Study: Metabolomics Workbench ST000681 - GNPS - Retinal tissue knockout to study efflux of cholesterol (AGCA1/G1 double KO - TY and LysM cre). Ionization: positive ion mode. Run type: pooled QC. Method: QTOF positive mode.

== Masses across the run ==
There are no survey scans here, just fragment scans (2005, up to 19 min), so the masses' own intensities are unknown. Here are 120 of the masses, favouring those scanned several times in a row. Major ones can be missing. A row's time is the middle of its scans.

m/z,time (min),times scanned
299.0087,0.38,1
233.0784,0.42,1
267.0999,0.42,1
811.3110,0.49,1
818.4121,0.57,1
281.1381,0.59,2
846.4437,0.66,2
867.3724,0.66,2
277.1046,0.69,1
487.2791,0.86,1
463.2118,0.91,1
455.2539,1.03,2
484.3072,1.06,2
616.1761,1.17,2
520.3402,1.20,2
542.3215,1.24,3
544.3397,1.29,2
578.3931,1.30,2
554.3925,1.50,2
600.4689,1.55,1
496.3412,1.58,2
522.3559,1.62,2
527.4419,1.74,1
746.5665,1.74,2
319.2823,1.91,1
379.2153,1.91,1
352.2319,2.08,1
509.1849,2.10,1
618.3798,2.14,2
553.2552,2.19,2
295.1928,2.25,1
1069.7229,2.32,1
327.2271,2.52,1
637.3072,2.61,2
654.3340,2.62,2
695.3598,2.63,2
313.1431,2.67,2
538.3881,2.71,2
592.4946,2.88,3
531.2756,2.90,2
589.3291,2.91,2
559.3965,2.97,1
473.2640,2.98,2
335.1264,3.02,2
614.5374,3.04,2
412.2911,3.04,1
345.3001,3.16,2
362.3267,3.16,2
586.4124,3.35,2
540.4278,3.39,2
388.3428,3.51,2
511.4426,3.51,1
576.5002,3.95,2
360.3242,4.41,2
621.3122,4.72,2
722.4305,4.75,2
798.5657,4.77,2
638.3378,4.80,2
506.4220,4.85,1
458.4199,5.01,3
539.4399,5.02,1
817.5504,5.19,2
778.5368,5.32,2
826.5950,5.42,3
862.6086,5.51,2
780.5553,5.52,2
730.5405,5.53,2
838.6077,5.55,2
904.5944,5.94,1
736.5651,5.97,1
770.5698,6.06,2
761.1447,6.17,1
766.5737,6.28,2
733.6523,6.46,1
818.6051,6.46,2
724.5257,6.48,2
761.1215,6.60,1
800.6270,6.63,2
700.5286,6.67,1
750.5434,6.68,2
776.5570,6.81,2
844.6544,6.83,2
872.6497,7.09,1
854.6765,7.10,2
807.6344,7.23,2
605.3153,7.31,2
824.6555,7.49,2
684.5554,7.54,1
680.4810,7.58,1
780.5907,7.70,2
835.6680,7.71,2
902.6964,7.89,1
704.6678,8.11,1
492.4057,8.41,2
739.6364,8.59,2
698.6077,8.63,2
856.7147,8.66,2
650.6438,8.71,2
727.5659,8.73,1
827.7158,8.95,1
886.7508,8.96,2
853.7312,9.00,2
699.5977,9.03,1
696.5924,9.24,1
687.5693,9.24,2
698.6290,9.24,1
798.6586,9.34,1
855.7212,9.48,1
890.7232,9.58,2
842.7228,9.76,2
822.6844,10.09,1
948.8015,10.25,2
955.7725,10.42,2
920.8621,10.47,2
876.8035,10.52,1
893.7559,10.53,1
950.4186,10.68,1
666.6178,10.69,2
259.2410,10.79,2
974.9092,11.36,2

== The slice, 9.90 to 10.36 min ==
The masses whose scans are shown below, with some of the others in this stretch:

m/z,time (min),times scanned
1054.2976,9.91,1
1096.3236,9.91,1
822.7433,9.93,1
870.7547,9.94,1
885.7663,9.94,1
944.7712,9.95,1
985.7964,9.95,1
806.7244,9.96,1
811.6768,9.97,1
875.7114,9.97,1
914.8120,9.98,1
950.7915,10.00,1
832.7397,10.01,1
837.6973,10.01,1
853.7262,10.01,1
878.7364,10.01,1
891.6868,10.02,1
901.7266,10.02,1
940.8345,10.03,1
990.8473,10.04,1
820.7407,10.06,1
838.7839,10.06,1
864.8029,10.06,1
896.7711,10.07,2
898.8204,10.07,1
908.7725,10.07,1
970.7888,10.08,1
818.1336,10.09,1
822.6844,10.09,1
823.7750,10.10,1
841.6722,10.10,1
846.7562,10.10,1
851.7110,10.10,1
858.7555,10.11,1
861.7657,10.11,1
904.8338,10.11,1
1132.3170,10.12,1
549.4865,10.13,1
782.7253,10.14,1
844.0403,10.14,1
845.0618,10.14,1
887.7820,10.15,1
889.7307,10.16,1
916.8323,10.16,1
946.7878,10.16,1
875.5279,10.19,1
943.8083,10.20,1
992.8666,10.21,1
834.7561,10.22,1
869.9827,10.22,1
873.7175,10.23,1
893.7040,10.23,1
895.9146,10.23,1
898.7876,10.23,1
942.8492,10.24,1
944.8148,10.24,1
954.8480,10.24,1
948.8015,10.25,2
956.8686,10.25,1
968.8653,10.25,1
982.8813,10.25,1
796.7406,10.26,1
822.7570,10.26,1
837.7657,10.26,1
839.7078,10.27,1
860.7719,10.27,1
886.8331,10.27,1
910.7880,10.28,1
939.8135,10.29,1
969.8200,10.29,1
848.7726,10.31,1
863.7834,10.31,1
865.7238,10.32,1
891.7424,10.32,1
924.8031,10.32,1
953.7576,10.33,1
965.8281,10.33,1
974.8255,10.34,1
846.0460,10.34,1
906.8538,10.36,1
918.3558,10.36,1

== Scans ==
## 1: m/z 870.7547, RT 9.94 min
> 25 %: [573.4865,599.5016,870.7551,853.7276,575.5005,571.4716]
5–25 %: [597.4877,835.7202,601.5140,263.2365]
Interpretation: [M+NH4]+ of TG 52:5, C55H96O6 (rule-based lipid annotation).
Fragment ions:
263.2365 C18H31O+
571.4716 C37H63O4+
573.4865 C37H65O4+
575.5005 C37H67O4+
597.4877 C39H65O4+
599.5016 C39H67O4+
835.7202 C55H95O5+ loss of H2O + NH3
853.7276 C55H97O6+ loss of NH3
870.7551 precursor

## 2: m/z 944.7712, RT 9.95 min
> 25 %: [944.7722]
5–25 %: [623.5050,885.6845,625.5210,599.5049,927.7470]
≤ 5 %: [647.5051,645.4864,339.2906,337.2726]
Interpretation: Composition C61H102NO6+; not identified further. Likely class: Glycerolipids.
Fragment ions:
337.2726 C21H37O3+
339.2906 C21H39O3+
599.5049 C39H67O4+
623.5050 C41H67O4+
645.4864 C43H65O4+
647.5051 C43H67O4+
927.7470 C61H99O6+ loss of NH3
944.7722 precursor

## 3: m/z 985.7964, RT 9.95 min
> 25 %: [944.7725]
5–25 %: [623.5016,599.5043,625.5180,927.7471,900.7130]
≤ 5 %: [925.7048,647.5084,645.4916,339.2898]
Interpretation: Composition C63H105N2O6+; not identified further. This ion alone may not settle the call.
Fragment ions:
599.5043 C39H67O4+
927.7471 C61H99O6+ loss of C2H6N2
944.7725 C61H102NO6+ loss of C2H3N

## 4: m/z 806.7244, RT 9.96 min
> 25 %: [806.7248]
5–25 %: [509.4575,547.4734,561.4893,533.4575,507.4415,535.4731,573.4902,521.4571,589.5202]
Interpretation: triacylglycerol; TG 47:2; C50H92O6; [M+NH4]+.
Fragment ions:
507.4415 C32H59O4+
509.4575 C32H61O4+
521.4571 C33H61O4+
533.4575 C34H61O4+
535.4731 C34H63O4+
547.4734 C35H63O4+
561.4893 C36H65O4+
589.5202 C38H69O4+
806.7248 precursor

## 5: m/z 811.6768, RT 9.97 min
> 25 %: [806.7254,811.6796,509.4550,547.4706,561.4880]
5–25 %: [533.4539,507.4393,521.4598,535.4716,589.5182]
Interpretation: Comes out with scan 4, and the two masses fit one molecule, C50H92O6, as [M+NH4]+ there and [M+Na]+ here. The ion is then C50H92NaO6+.

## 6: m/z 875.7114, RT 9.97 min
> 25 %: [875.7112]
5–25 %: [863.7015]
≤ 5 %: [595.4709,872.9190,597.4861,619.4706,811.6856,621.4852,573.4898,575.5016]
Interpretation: Comes out with scan 1, and together they fit one molecule, C55H96O6, as [M+NH4]+ there and [M+Na]+ here. That would make the ion C55H96NaO6+.
Fragment ions:
573.4898 C37H65O4+
619.4706 C39H64NaO4+
875.7112 precursor

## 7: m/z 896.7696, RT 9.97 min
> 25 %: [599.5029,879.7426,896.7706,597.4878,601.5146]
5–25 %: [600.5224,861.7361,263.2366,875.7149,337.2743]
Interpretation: triacylglycerol; TG 54:6; C57H98O6; [M+NH4]+.
Fragment ions:
263.2366 C18H31O+
337.2743 C21H37O3+
597.4878 C39H65O4+
599.5029 C39H67O4+
600.5224 C35H70NO6+
601.5146 C39H69O4+
861.7361 C57H97O5+ loss of H2O + NH3
879.7426 C57H99O6+ loss of NH3
896.7706 precursor

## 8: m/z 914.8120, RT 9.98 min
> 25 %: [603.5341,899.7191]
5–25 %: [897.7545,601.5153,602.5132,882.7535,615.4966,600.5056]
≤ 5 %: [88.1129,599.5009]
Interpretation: Ion C58H108NO6+, likely [M+NH4]+ of C58H104O6; structure open.
Fragment ions:
601.5153 C39H69O4+
602.5132 C38H68NO4+
603.5341 C39H71O4+
615.4966 C39H67O5+

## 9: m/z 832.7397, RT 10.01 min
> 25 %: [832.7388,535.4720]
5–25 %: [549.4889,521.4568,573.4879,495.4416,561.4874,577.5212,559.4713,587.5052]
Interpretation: Lipid: TG 49:3 (C52H94O6, [M+NH4]+).
Fragment ions:
495.4416 C31H59O4+
521.4568 C33H61O4+
535.4720 C34H63O4+
549.4889 C35H65O4+
559.4713 C36H63O4+
561.4874 C36H65O4+
573.4879 C37H65O4+
577.5212 C37H69O4+
587.5052 C38H67O4+
832.7388 precursor

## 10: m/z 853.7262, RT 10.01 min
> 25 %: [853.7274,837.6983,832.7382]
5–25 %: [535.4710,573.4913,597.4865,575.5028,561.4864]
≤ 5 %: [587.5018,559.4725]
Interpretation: Elutes with scan 1, and the two masses fit one molecule, C55H96O6, as [M+NH4]+ there and [M+H]+ here. So this ion is probably C55H97O6+.
Fragment ions:
535.4710 C34H63O4+
561.4864 C36H65O4+
575.5028 C37H67O4+
597.4865 C39H65O4+
837.6983 C54H93O6+ loss of CH4
853.7274 precursor

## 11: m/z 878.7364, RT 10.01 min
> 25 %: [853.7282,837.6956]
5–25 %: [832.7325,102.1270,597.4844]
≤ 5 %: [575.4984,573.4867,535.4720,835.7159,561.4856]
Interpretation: Losses from the precursor: CH2O2 to 832.7325. Low-mass fragments fit 102.1270 C6H16N+.

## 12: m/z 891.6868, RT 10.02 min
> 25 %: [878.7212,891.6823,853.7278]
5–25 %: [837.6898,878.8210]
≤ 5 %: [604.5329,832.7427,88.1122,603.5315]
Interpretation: Comes out with scan 1, and together they fit one molecule, C55H96O6, as [M+NH4]+ there and [M+K]+ here. That would make the ion C55H96KO6+.

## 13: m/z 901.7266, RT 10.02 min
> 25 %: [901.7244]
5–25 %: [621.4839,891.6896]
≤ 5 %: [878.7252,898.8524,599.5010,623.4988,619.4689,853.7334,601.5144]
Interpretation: Elutes with scan 7, and the two masses fit one molecule, C57H98O6, as [M+NH4]+ there and [M+Na]+ here. The ion is then C57H98NaO6+.

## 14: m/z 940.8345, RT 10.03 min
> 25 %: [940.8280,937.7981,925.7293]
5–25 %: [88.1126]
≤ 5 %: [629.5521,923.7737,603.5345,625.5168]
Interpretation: Best ion formula, uncertain: C60H110NO6+. This scan alone may not settle the call.

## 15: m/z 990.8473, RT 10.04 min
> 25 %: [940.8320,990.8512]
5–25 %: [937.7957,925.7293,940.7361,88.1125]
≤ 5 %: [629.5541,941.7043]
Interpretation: Best ion formula, uncertain: C64H112NO6+. This scan alone may not settle the call.
Fragment ions:
937.7957 C64H105O4+ loss of 2 H2O + NH3
940.8320 C60H110NO6+ loss of C4H2
990.8512 precursor

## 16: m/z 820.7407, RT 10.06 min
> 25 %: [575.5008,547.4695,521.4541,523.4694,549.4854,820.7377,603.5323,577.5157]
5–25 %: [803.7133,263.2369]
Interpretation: Lipid: TG 48:2 (C51H94O6, [M+NH4]+).
Fragment ions:
263.2369 C18H31O+
521.4541 C33H61O4+
523.4694 C33H63O4+
547.4695 C35H63O4+
549.4854 C35H65O4+
575.5008 C37H67O4+
577.5157 C37H69O4+
603.5323 C39H71O4+
803.7133 C51H95O6+ loss of NH3
820.7377 precursor

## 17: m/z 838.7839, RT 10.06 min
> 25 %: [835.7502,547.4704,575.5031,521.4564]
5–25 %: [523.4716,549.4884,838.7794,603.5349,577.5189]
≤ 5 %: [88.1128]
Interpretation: Best ion formula, uncertain: C52H104NO6+. Some main peaks are unassigned, so the spectrum may be mixed.

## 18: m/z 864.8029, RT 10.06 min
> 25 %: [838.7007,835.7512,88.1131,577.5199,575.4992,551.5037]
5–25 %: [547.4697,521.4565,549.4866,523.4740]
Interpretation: Composition C54H106NO6+; not identified further.

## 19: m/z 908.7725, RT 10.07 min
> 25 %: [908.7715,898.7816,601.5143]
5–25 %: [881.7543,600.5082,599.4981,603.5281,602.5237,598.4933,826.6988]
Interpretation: triacylglycerol; TG 55:7; C58H98O6; [M+NH4]+. Sum composition; the individual chains are not resolved.
Fragment ions:
598.4933 C39H66O4+•
600.5082 C39H68O4+•
602.5237 C39H70O4+•
826.6988 C53H94O6+•
881.7543 C57H101O6+ loss of HCN
908.7715 precursor

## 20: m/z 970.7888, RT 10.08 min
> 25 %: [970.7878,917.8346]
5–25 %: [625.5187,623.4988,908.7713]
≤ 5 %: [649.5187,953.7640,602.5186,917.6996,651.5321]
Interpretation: Best ion formula, uncertain: C63H104NO6+.

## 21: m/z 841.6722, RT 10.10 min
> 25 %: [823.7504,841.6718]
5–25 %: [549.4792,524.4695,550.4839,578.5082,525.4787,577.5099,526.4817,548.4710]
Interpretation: Comes out with scan 16, and the two masses fit one molecule, C51H94O6, as [M+NH4]+ there and [M+K]+ here. That would make the ion C51H94KO6+.
Fragment ions:
525.4787 C35H66K+
548.4710 C37H65K+•
549.4792 C37H66K+
550.4839 C37H67K+•
577.5099 C39H70K+
841.6718 precursor

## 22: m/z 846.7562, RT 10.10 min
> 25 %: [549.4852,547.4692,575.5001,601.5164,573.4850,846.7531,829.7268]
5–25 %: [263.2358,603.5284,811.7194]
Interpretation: Lipid: TG 50:3 (C53H96O6, [M+NH4]+).
Fragment ions:
263.2358 C18H31O+
547.4692 C35H63O4+
549.4852 C35H65O4+
573.4850 C37H65O4+
575.5001 C37H67O4+
601.5164 C39H69O4+
811.7194 C53H95O5+ loss of H2O + NH3
829.7268 C53H97O6+ loss of NH3
846.7531 precursor

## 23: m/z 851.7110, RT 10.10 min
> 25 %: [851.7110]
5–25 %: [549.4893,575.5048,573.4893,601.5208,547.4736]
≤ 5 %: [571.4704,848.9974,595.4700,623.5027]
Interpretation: Comes out with scan 22, and together they fit one molecule, C53H96O6, as [M+NH4]+ there and [M+Na]+ here. So this ion is probably C53H96NaO6+.
Fragment ions:
547.4736 C35H63O4+
549.4893 C35H65O4+
573.4893 C37H65O4+
575.5048 C37H67O4+
595.4700 C37H64NaO4+
601.5208 C39H69O4+
623.5027 C39H68NaO4+
851.7110 precursor

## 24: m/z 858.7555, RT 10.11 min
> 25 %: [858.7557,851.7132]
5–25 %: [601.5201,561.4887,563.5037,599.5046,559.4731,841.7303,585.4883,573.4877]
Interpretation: Composition C54H100NO6+; not identified further.

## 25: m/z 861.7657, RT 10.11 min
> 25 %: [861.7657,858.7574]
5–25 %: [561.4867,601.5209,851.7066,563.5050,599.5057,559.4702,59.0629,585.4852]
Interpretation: Best ion formula, uncertain: C53H101N2O6+. This ion alone may not settle the call.

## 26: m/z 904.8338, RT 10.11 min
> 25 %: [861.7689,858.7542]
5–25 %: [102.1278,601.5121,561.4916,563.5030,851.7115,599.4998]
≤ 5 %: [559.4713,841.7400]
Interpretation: Best ion formula, uncertain: C57H110NO6+. This scan alone may not settle the call. Some main peaks are unassigned, so the spectrum may be mixed.

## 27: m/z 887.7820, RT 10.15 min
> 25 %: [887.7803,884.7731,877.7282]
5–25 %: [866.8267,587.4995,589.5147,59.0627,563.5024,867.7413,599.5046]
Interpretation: Composition C55H103N2O6+; not identified further. This ion alone may not settle the call. Some main peaks are unassigned, so the spectrum may be mixed.

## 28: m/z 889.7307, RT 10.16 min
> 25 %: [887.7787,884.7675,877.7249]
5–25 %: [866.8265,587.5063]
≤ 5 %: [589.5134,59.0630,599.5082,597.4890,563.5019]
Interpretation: Best ion formula, uncertain: C58H97O6+. This scan alone may not settle the call. Some main peaks are unassigned, so the spectrum may be mixed.

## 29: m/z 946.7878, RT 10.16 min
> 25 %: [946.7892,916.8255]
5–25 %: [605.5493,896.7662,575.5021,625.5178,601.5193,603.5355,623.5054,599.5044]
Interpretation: Composition C61H104NO6+; not identified further. Likely class: Glycerolipids.
Fragment ions:
575.5021 C37H67O4+
599.5044 C39H67O4+
601.5193 C39H69O4+
603.5355 C39H71O4+
605.5493 C39H73O4+
623.5054 C41H67O4+
625.5178 C41H69O4+
896.7662 C57H102NO6+ loss of C4H2
946.7892 precursor

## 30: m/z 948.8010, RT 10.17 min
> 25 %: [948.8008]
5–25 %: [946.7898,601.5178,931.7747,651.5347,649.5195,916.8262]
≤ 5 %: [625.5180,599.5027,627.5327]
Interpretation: Composition C61H106NO6+; not identified further. Likely class: Glycerolipids.
Fragment ions:
599.5027 C39H67O4+
601.5178 C39H69O4+
625.5180 C41H69O4+
627.5327 C41H71O4+
649.5195 C43H69O4+
651.5347 C43H71O4+
931.7747 C61H103O6+ loss of NH3
948.8008 precursor

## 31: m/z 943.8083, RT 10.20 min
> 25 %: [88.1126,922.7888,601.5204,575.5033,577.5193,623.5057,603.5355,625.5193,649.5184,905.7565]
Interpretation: Low-mass fragments fit 88.1126 C5H14N+.

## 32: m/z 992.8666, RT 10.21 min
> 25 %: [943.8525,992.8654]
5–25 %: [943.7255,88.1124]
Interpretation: Best ion formula, uncertain: C64H114NO6+.

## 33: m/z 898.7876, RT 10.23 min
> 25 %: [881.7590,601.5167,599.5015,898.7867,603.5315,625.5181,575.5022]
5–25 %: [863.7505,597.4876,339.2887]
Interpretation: Lipid: TG 54:5 (C57H100O6, [M+NH4]+). Sum composition; the individual chains are not resolved.
Fragment ions:
339.2887 C21H39O3+
575.5022 C37H67O4+
597.4876 C39H65O4+
599.5015 C39H67O4+
601.5167 C39H69O4+
603.5315 C39H71O4+
625.5181 C41H69O4+
863.7505 C57H99O5+ loss of H2O + NH3
881.7590 C57H101O6+ loss of NH3
898.7867 precursor

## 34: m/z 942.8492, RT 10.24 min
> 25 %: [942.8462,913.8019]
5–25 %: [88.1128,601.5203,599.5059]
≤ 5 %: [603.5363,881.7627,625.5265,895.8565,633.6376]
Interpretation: Best ion formula, uncertain: C60H112NO6+. This scan alone may not settle the call.

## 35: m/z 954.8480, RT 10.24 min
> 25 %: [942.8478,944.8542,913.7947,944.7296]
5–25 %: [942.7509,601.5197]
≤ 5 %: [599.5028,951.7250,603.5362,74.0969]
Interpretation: Composition C61H112NO6+; not identified further.

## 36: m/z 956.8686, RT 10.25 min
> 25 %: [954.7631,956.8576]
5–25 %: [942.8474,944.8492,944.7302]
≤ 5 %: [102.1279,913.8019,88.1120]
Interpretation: Best ion formula, uncertain: C61H114NO6+. Some main peaks are unassigned, so the spectrum may be mixed.

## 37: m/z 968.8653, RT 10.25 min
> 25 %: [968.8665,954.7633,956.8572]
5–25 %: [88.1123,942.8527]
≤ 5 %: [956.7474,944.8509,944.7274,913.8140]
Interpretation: Best ion formula, uncertain: C62H114NO6+.
Fragment ions:
942.8527 C60H112NO6+ loss of C2H2
968.8665 precursor

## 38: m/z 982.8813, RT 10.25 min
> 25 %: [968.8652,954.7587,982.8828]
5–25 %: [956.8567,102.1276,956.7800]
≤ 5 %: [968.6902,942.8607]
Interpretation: Best ion formula, uncertain: C63H116NO6+.
Fragment ions:
968.8652 C62H114NO6+ loss of CH2
982.8828 precursor

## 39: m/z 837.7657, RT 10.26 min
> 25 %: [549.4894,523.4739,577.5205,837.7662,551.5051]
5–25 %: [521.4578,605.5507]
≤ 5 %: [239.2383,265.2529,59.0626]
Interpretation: Composition C51H101N2O6+; not identified further. This ion alone may not settle the call.
Fragment ions:
521.4578 C33H61O4+
523.4739 C33H63O4+
549.4894 C35H65O4+
551.5051 C35H67O4+
577.5205 C37H69O4+
605.5507 C39H73O4+
837.7662 precursor

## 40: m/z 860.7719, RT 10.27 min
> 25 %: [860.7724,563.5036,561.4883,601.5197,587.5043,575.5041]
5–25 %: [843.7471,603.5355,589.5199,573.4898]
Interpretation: [M+NH4]+ of TG 51:3, C54H98O6 (rule-based lipid annotation).
Fragment ions:
561.4883 C36H65O4+
563.5036 C36H67O4+
573.4898 C37H65O4+
575.5041 C37H67O4+
587.5043 C38H67O4+
589.5199 C38H69O4+
601.5197 C39H69O4+
603.5355 C39H71O4+
843.7471 C54H99O6+ loss of NH3
860.7724 precursor

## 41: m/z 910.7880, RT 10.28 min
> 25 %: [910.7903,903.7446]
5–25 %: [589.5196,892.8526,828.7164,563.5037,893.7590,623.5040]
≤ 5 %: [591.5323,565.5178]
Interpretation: Composition C58H104NO6+; not identified further.

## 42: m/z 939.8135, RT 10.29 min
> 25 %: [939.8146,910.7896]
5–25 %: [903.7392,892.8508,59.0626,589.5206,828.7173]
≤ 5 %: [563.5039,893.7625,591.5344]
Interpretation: Composition C59H107N2O6+; not identified further. This ion alone may not settle the call.
Fragment ions:
563.5039 C36H67O4+
589.5206 C38H69O4+
591.5344 C38H71O4+
828.7173 C56H94NO3+
893.7625 C58H101O6+ loss of CH6N2
910.7896 C58H104NO6+ loss of CH3N
939.8146 precursor

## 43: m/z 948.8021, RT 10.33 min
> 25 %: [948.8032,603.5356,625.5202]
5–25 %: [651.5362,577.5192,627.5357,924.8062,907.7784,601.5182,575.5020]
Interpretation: Composition C61H106NO6+; not identified further. Likely class: Glycerolipids.
Fragment ions:
575.5020 C37H67O4+
577.5192 C37H69O4+
601.5182 C39H69O4+
603.5356 C39H71O4+
625.5202 C41H69O4+
627.5357 C41H71O4+
651.5362 C43H71O4+
907.7784 C59H103O6+ loss of C2H3N
948.8032 precursor

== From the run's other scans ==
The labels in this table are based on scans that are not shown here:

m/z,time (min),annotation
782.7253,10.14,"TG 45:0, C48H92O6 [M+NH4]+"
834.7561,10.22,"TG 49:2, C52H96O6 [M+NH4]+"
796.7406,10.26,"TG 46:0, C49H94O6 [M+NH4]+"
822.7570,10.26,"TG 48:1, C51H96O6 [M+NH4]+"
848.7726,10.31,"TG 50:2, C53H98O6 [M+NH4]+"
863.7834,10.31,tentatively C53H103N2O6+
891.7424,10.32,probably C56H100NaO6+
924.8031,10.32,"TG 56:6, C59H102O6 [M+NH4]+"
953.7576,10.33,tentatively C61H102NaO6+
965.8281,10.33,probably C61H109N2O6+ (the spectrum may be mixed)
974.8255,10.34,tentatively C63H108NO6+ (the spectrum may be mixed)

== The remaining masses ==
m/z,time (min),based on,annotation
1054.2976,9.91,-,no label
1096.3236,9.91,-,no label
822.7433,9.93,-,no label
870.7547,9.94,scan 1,"TG 52:5, C55H96O6 [M+NH4]+"
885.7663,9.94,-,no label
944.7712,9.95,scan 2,C61H102NO6+
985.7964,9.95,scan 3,probably C63H105N2O6+
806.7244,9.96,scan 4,"TG 47:2, C50H92O6 [M+NH4]+"
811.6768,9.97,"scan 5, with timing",probably [M+Na]+ of the molecule that gives 806.7244 (TG 47:2)
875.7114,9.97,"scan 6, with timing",probably [M+Na]+ of the molecule that gives 870.7547 (TG 52:5)
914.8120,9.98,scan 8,probably C58H104O6 [M+NH4]+
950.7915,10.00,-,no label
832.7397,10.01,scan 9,"TG 49:3, C52H94O6 [M+NH4]+"
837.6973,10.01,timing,probably [M+Na]+ of the molecule that gives 832.7397 (TG 49:3)
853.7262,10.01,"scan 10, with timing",probably [M+H]+ of the molecule that gives 870.7547 (TG 52:5)
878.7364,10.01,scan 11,no label
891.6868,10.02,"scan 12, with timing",probably [M+K]+ of the molecule that gives 870.7547 (TG 52:5)
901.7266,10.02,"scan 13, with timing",probably [M+Na]+ of the molecule that gives 896.7711 (TG 54:6)
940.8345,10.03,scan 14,tentatively C60H110NO6+
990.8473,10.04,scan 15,tentatively C64H112NO6+
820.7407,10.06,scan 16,"TG 48:2, C51H94O6 [M+NH4]+"
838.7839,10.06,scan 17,tentatively C52H104NO6+ (the spectrum may be mixed)
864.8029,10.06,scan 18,probably C54H106NO6+
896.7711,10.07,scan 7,"TG 54:6, C57H98O6 [M+NH4]+"
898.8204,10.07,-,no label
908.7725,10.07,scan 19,"TG 55:7, C58H98O6 [M+NH4]+"
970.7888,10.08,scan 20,tentatively C63H104NO6+
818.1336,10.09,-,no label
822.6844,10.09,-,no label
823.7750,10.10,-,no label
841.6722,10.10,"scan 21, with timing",probably [M+K]+ of the molecule that gives 820.7407 (TG 48:2)
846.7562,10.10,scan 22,"TG 50:3, C53H96O6 [M+NH4]+"
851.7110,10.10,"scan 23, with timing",probably [M+Na]+ of the molecule that gives 846.7562 (TG 50:3)
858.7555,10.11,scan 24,probably C54H100NO6+
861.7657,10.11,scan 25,tentatively C53H101N2O6+
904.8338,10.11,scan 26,tentatively C57H110NO6+ (the spectrum may be mixed)
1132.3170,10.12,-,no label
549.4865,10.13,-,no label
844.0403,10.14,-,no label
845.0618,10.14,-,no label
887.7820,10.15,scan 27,probably C55H103N2O6+ (the spectrum may be mixed)
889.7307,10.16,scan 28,tentatively C58H97O6+ (the spectrum may be mixed)
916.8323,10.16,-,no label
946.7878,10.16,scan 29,C61H104NO6+
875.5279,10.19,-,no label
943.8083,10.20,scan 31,no label
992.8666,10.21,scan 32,tentatively C64H114NO6+
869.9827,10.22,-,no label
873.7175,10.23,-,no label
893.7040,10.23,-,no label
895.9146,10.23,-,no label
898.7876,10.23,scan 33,"TG 54:5, C57H100O6 [M+NH4]+"
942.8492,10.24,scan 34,tentatively C60H112NO6+
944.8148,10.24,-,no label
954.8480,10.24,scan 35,probably C61H112NO6+
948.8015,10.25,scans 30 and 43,C61H106NO6+
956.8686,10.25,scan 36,tentatively C61H114NO6+ (the spectrum may be mixed)
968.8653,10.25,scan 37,tentatively C62H114NO6+
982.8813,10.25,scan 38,tentatively C63H116NO6+
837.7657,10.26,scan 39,probably C51H101N2O6+
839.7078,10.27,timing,probably [M+Na]+ of the molecule that gives 834.7561 (TG 49:2)
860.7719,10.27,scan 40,"TG 51:3, C54H98O6 [M+NH4]+"
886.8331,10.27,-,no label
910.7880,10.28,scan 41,probably C58H104NO6+
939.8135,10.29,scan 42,probably C59H107N2O6+
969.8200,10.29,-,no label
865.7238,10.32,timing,probably [M+Na]+ of the molecule that gives 860.7719 (TG 51:3)
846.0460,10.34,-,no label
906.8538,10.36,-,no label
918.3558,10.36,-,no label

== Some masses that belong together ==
- At 9.94 min, 4 masses probably come from one molecule, TG 52:5 (C55H96O6): 870.7547 [M+NH4]+, 853.7262 [M+H]+, 875.7114 [M+Na]+ and 891.6868 [M+K]+.
- At 9.96 min, 2 masses probably come from one molecule, TG 47:2 (C50H92O6): 806.7244 [M+NH4]+ and 811.6768 [M+Na]+.
- At 10.01 min, 2 masses probably come from one molecule, TG 49:3 (C52H94O6): 832.7397 [M+NH4]+ and 837.6973 [M+Na]+.
- At 10.06 min, 2 masses probably come from one molecule, TG 48:2 (C51H94O6): 820.7407 [M+NH4]+ and 841.6722 [M+K]+.
- At 10.07 min, 2 masses probably come from one molecule, TG 54:6 (C57H98O6): 896.7711 [M+NH4]+ and 901.7266 [M+Na]+.
- At 10.10 min, 2 masses probably come from one molecule, TG 50:3 (C53H96O6): 846.7562 [M+NH4]+ and 851.7110 [M+Na]+.
- At 10.22 min, 2 masses probably come from one molecule, TG 49:2 (C52H96O6): 834.7561 [M+NH4]+ and 839.7078 [M+Na]+.
- At 10.27 min, 2 masses probably come from one molecule, TG 51:3 (C54H98O6): 860.7719 [M+NH4]+ and 865.7238 [M+Na]+.